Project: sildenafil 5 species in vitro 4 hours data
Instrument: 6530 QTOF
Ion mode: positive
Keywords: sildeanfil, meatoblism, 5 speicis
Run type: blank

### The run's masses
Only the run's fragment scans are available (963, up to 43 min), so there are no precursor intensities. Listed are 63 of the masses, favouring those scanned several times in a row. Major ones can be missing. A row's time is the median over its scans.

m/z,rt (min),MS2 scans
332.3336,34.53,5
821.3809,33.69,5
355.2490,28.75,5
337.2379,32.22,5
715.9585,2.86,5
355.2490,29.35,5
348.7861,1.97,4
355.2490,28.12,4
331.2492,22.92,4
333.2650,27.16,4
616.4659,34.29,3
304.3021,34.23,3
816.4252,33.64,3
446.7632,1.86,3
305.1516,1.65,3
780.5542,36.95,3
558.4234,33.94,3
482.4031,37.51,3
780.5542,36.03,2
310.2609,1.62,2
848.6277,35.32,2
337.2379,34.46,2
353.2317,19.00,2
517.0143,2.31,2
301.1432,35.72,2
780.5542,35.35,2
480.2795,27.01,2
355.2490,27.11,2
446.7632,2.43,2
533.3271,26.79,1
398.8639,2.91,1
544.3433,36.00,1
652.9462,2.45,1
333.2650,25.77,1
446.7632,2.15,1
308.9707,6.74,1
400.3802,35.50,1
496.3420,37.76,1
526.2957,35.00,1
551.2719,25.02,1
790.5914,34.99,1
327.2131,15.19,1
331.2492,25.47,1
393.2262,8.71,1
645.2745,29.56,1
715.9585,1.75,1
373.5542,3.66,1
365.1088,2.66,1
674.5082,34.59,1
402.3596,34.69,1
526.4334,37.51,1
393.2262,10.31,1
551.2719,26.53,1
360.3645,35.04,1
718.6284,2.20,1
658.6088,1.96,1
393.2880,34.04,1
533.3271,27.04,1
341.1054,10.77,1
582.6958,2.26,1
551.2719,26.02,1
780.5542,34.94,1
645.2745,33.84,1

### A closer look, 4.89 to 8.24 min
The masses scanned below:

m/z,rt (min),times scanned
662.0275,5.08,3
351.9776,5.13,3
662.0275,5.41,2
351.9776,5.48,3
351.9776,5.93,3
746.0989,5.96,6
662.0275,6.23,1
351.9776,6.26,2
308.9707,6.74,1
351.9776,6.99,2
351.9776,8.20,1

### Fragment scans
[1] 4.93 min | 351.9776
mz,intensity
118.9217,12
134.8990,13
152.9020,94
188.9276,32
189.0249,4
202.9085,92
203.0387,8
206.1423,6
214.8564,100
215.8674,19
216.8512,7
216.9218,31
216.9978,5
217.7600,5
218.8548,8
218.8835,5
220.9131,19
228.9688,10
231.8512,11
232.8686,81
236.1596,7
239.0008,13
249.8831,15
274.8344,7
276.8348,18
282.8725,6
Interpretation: Reads as inorganic or metal-containing ion.

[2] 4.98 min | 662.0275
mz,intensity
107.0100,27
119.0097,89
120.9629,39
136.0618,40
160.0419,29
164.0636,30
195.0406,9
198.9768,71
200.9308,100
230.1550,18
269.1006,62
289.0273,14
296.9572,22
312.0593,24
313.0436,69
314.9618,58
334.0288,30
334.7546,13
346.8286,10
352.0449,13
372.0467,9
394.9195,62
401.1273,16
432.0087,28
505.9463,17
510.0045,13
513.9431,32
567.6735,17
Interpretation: Ion formula probably C15H24N5NaO17P3+.
Peaks:
- 119.0097 C2H3N2O4+
- 198.9768 C5H5NaO5P+
- 269.1006 C11H18NaO6+
Chance of each structure for C15H24N5O17P3 [M+Na]+:
- ADP-ribose 2'-phosphate, Nc1ncnc2c1ncn2C1OC(COP(=O)(O)OP(=O)(O)OC2OC(CO)C(O)C2O)C(O)C1OP(=O)(O)O: 13%
- ADP-ribose 1''-phosphate, Nc1ncnc2c1ncn2C1OC(COP(=O)(O)OP(=O)(O)OCC2OC(OP(=O)(O)O)C(O)C2O)C(O)C1O: 10%
- Nc1ncnc2c1ncn2C1OC(COP(=O)(O)OP(=O)(O)OCC2OC(O)C(O)C2O)C(O)C1OP(=O)(O)O: 7%
- not listed: 70%

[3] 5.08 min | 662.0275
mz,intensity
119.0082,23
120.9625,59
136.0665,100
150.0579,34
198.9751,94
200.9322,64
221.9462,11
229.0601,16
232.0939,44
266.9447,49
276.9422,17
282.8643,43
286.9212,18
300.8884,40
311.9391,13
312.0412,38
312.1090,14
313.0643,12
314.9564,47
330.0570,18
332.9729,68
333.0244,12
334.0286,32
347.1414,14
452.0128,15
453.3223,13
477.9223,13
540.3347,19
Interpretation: Ion formula probably C15H24N5NaO17P3+.
Peaks:
- 198.9751 C2H4N2O7P+
Chance of each structure for C15H24N5O17P3 [M+Na]+:
- ADP-ribose 2'-phosphate, Nc1ncnc2c1ncn2C1OC(COP(=O)(O)OP(=O)(O)OC2OC(CO)C(O)C2O)C(O)C1OP(=O)(O)O: 29%
- ADP-ribose 1''-phosphate, Nc1ncnc2c1ncn2C1OC(COP(=O)(O)OP(=O)(O)OCC2OC(OP(=O)(O)O)C(O)C2O)C(O)C1O: 6%
- Nc1ncnc2c1ncn2C1OC(COP(=O)(O)OP(=O)(O)OCC(O)C(O)C(O)C=O)C(O)C1OP(=O)(O)O: 5%
- not listed: 60%

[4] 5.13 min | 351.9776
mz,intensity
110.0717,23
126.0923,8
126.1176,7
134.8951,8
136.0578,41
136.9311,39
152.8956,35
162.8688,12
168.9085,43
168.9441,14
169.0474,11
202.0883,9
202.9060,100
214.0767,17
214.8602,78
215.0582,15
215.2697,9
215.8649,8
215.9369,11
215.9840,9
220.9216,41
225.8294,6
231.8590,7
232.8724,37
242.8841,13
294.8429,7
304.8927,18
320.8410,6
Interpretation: Reads as inorganic or metal-containing ion.

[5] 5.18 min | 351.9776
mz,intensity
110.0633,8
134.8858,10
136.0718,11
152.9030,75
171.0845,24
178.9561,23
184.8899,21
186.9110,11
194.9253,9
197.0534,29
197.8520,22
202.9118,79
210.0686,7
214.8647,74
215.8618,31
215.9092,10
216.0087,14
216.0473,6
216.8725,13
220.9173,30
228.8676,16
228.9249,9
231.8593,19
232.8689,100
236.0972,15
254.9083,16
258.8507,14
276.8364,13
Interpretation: Reads as inorganic or metal-containing ion.

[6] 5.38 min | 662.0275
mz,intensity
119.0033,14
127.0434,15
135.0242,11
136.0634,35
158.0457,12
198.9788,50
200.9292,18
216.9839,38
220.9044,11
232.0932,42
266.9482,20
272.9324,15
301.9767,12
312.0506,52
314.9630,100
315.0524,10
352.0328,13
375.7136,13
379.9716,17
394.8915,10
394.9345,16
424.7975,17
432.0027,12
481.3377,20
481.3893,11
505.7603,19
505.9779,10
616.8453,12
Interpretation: Ion formula probably C15H24N5NaO17P3+. Likely class: Purine nucleotides.
Peaks:
- 232.0932 C8H14N3O5+
- 272.9324 C3H3N2O9P2+
Chance of each structure for C15H24N5O17P3 [M+Na]+:
- ADP-ribose 1''-phosphate, Nc1ncnc2c1ncn2C1OC(COP(=O)(O)OP(=O)(O)OCC2OC(OP(=O)(O)O)C(O)C2O)C(O)C1O: 13%
- ADP-ribose 2'-phosphate, Nc1ncnc2c1ncn2C1OC(COP(=O)(O)OP(=O)(O)OC2OC(CO)C(O)C2O)C(O)C1OP(=O)(O)O: 11%
- Nc1ncnc2c1ncn2C1OC(COP(=O)(O)OP(=O)(O)OCC2OC(O)C(O)C2O)C(O)C1OP(=O)(O)O: 9%
- Nc1ncnc2c1ncn2C1OC(COP(=O)(O)OP(=O)(O)OCC(O)C(O)C(O)C=O)C(O)C1OP(=O)(O)O: 6%
- not listed: 61%

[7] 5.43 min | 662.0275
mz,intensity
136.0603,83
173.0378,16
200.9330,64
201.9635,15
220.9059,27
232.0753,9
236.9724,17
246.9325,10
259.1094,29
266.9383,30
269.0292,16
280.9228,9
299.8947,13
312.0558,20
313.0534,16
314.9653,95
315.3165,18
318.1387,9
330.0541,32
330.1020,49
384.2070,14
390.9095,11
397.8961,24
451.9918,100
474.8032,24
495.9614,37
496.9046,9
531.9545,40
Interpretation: Ion formula probably C15H24N5NaO17P3+.
Peaks:
- 280.9228 C4H4NaO9P2+
- 299.8947 C4NO11P2+
- 318.1387 C9H21N5NaO6+
- 496.9046 C8H8N2O17P3+ (loss of C7H16N3Na)
Chance of each structure for C15H24N5O17P3 [M+Na]+:
- ADP-ribose 1''-phosphate, Nc1ncnc2c1ncn2C1OC(COP(=O)(O)OP(=O)(O)OCC2OC(OP(=O)(O)O)C(O)C2O)C(O)C1O: 13%
- ADP-ribose 2'-phosphate, Nc1ncnc2c1ncn2C1OC(COP(=O)(O)OP(=O)(O)OC2OC(CO)C(O)C2O)C(O)C1OP(=O)(O)O: 9%
- Nc1ncnc2c1ncn2C1OC(COP(=O)(O)OP(=O)(O)OCC2OC(O)C(O)C2O)C(O)C1OP(=O)(O)O: 6%
- Nc1ncnc2c1ncn2C1OC(COP(=O)(O)OP(=O)(O)OCC(O)C(O)C(O)C=O)C(O)C1OP(=O)(O)O: 3%
- not listed: 69%

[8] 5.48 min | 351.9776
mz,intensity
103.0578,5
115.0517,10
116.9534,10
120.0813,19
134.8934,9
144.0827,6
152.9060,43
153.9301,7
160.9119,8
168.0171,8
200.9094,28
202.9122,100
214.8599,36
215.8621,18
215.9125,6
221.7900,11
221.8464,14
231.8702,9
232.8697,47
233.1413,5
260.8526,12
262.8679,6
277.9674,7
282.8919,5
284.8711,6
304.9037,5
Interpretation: Reads as inorganic or metal-containing ion.

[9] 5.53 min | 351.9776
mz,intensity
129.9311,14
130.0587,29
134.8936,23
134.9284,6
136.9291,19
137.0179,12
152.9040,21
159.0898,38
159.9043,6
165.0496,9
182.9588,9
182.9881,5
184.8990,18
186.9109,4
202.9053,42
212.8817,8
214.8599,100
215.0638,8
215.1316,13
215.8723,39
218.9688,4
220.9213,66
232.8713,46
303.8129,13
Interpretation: Reads as inorganic or metal-containing ion.

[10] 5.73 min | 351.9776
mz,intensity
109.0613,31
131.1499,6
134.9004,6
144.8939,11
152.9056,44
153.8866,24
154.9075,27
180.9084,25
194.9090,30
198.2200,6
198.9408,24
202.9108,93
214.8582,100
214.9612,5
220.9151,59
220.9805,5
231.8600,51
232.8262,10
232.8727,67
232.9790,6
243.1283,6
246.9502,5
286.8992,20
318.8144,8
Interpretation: Reads as inorganic or metal-containing ion.

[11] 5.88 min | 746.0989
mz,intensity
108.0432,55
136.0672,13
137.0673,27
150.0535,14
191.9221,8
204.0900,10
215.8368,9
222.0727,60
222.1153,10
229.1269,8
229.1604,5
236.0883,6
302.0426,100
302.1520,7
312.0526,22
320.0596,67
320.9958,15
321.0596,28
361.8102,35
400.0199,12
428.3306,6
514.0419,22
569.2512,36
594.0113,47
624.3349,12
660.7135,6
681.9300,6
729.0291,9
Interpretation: Ion formula probably C21H31N7O17P3+.
Peaks:
- 108.0432 C4H4N4+•
- 222.0727 C6H12N3O6+

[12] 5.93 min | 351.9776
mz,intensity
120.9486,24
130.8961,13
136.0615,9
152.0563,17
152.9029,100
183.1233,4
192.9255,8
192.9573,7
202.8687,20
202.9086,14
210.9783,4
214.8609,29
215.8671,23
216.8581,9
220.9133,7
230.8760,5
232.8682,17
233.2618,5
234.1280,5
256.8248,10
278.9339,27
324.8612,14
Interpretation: Reads as inorganic or metal-containing ion.

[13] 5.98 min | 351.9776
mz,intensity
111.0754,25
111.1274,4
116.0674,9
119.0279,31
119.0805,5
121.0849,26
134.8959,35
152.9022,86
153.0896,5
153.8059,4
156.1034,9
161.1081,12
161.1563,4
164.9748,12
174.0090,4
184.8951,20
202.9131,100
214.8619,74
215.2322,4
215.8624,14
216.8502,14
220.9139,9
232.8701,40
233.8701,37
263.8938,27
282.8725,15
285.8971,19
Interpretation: Reads as inorganic or metal-containing ion.

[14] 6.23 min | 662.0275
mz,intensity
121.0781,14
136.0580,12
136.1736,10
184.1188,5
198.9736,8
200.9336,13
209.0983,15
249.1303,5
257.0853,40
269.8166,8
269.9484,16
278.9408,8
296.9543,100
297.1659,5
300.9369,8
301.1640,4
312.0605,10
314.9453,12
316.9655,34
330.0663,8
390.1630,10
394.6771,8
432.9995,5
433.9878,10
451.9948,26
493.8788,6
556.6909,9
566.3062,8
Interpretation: Ion formula probably C15H24N5NaO17P3+.
Peaks:
- 278.9408 C4N4O9P+
- 296.9543 C5H8NaO9P2+
- 301.1640 C14H22N4NaO2+
Chance of each structure for C15H24N5O17P3 [M+Na]+:
- ADP-ribose 2'-phosphate, Nc1ncnc2c1ncn2C1OC(COP(=O)(O)OP(=O)(O)OC2OC(CO)C(O)C2O)C(O)C1OP(=O)(O)O: 15%
- ADP-ribose 1''-phosphate, Nc1ncnc2c1ncn2C1OC(COP(=O)(O)OP(=O)(O)OCC2OC(OP(=O)(O)O)C(O)C2O)C(O)C1O: 15%
- Nc1ncnc2c1ncn2C1OC(COP(=O)(O)OP(=O)(O)OCC2OC(O)C(O)C2O)C(O)C1OP(=O)(O)O: 10%
- Nc1ncnc2c1ncn2C1OC(COP(=O)(O)OP(=O)(O)OP(=O)(O)O)C(O)C1OC1OC(CO)C(O)C1O: 4%
- Nc1ncnc2c1ncn2C1OC(COP(=O)(O)OP(=O)(O)OCC(O)C(O)C(O)C=O)C(O)C1OP(=O)(O)O: 4%
- not listed: 52%

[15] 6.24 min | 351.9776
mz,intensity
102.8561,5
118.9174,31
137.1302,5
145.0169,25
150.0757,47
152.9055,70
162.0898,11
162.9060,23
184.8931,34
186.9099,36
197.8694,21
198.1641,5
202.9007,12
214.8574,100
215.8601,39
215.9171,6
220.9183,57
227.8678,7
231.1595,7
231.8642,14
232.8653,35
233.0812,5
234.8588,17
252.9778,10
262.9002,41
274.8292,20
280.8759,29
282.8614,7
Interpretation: Reads as inorganic or metal-containing ion.

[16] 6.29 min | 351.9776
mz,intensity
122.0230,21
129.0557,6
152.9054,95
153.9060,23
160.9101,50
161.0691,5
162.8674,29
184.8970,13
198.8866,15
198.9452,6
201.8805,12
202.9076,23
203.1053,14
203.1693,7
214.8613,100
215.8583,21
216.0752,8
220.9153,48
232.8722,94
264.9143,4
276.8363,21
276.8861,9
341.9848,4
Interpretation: Reads as inorganic or metal-containing ion.

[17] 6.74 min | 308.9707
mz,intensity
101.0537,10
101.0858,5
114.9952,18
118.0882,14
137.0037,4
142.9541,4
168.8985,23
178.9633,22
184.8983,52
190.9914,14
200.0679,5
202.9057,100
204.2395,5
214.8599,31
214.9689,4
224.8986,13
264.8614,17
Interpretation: Reads as inorganic or metal-containing ion.

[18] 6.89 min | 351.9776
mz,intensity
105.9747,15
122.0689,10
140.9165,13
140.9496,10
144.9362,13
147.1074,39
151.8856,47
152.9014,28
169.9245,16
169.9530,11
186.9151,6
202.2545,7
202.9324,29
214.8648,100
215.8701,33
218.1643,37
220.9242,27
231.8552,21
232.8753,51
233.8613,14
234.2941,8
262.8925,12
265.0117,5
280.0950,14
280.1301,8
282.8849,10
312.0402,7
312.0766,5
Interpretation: Reads as inorganic or metal-containing ion.

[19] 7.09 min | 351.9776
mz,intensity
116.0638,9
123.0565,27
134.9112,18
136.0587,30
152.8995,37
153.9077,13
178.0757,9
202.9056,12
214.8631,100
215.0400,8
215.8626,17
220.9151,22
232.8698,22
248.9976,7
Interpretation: Reads as inorganic or metal-containing ion.

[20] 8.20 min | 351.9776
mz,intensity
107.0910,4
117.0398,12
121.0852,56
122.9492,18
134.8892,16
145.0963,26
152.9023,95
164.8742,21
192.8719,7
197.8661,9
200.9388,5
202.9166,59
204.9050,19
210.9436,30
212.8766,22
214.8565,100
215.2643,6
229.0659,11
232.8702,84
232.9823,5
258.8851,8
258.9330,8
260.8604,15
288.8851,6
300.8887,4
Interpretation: Reads as inorganic or metal-containing ion.

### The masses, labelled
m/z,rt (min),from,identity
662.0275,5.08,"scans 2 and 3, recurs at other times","tentatively C15H24N5NaO17P3+ (perhaps background, or a peak's tail)"
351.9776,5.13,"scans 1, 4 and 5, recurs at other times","probably an inorganic or metal-containing ion (perhaps background, or a peak's tail)"
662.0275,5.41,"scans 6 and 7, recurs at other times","tentatively C15H24N5NaO17P3+ (perhaps background, or a peak's tail)"
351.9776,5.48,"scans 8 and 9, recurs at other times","probably an inorganic or metal-containing ion (perhaps background, or a peak's tail)"
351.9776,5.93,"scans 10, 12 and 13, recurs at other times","probably an inorganic or metal-containing ion (perhaps background, or a peak's tail)"
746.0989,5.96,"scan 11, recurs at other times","tentatively C21H31N7O17P3+ (perhaps background, or a peak's tail)"
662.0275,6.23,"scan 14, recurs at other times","tentatively C15H24N5NaO17P3+ (perhaps background, or a peak's tail)"
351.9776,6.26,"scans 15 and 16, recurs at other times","probably an inorganic or metal-containing ion (perhaps background, or a peak's tail)"
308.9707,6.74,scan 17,probably an inorganic or metal-containing ion
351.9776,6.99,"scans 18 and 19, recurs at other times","probably an inorganic or metal-containing ion (perhaps background, or a peak's tail)"
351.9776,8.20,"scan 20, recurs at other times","probably an inorganic or metal-containing ion (perhaps background, or a peak's tail)"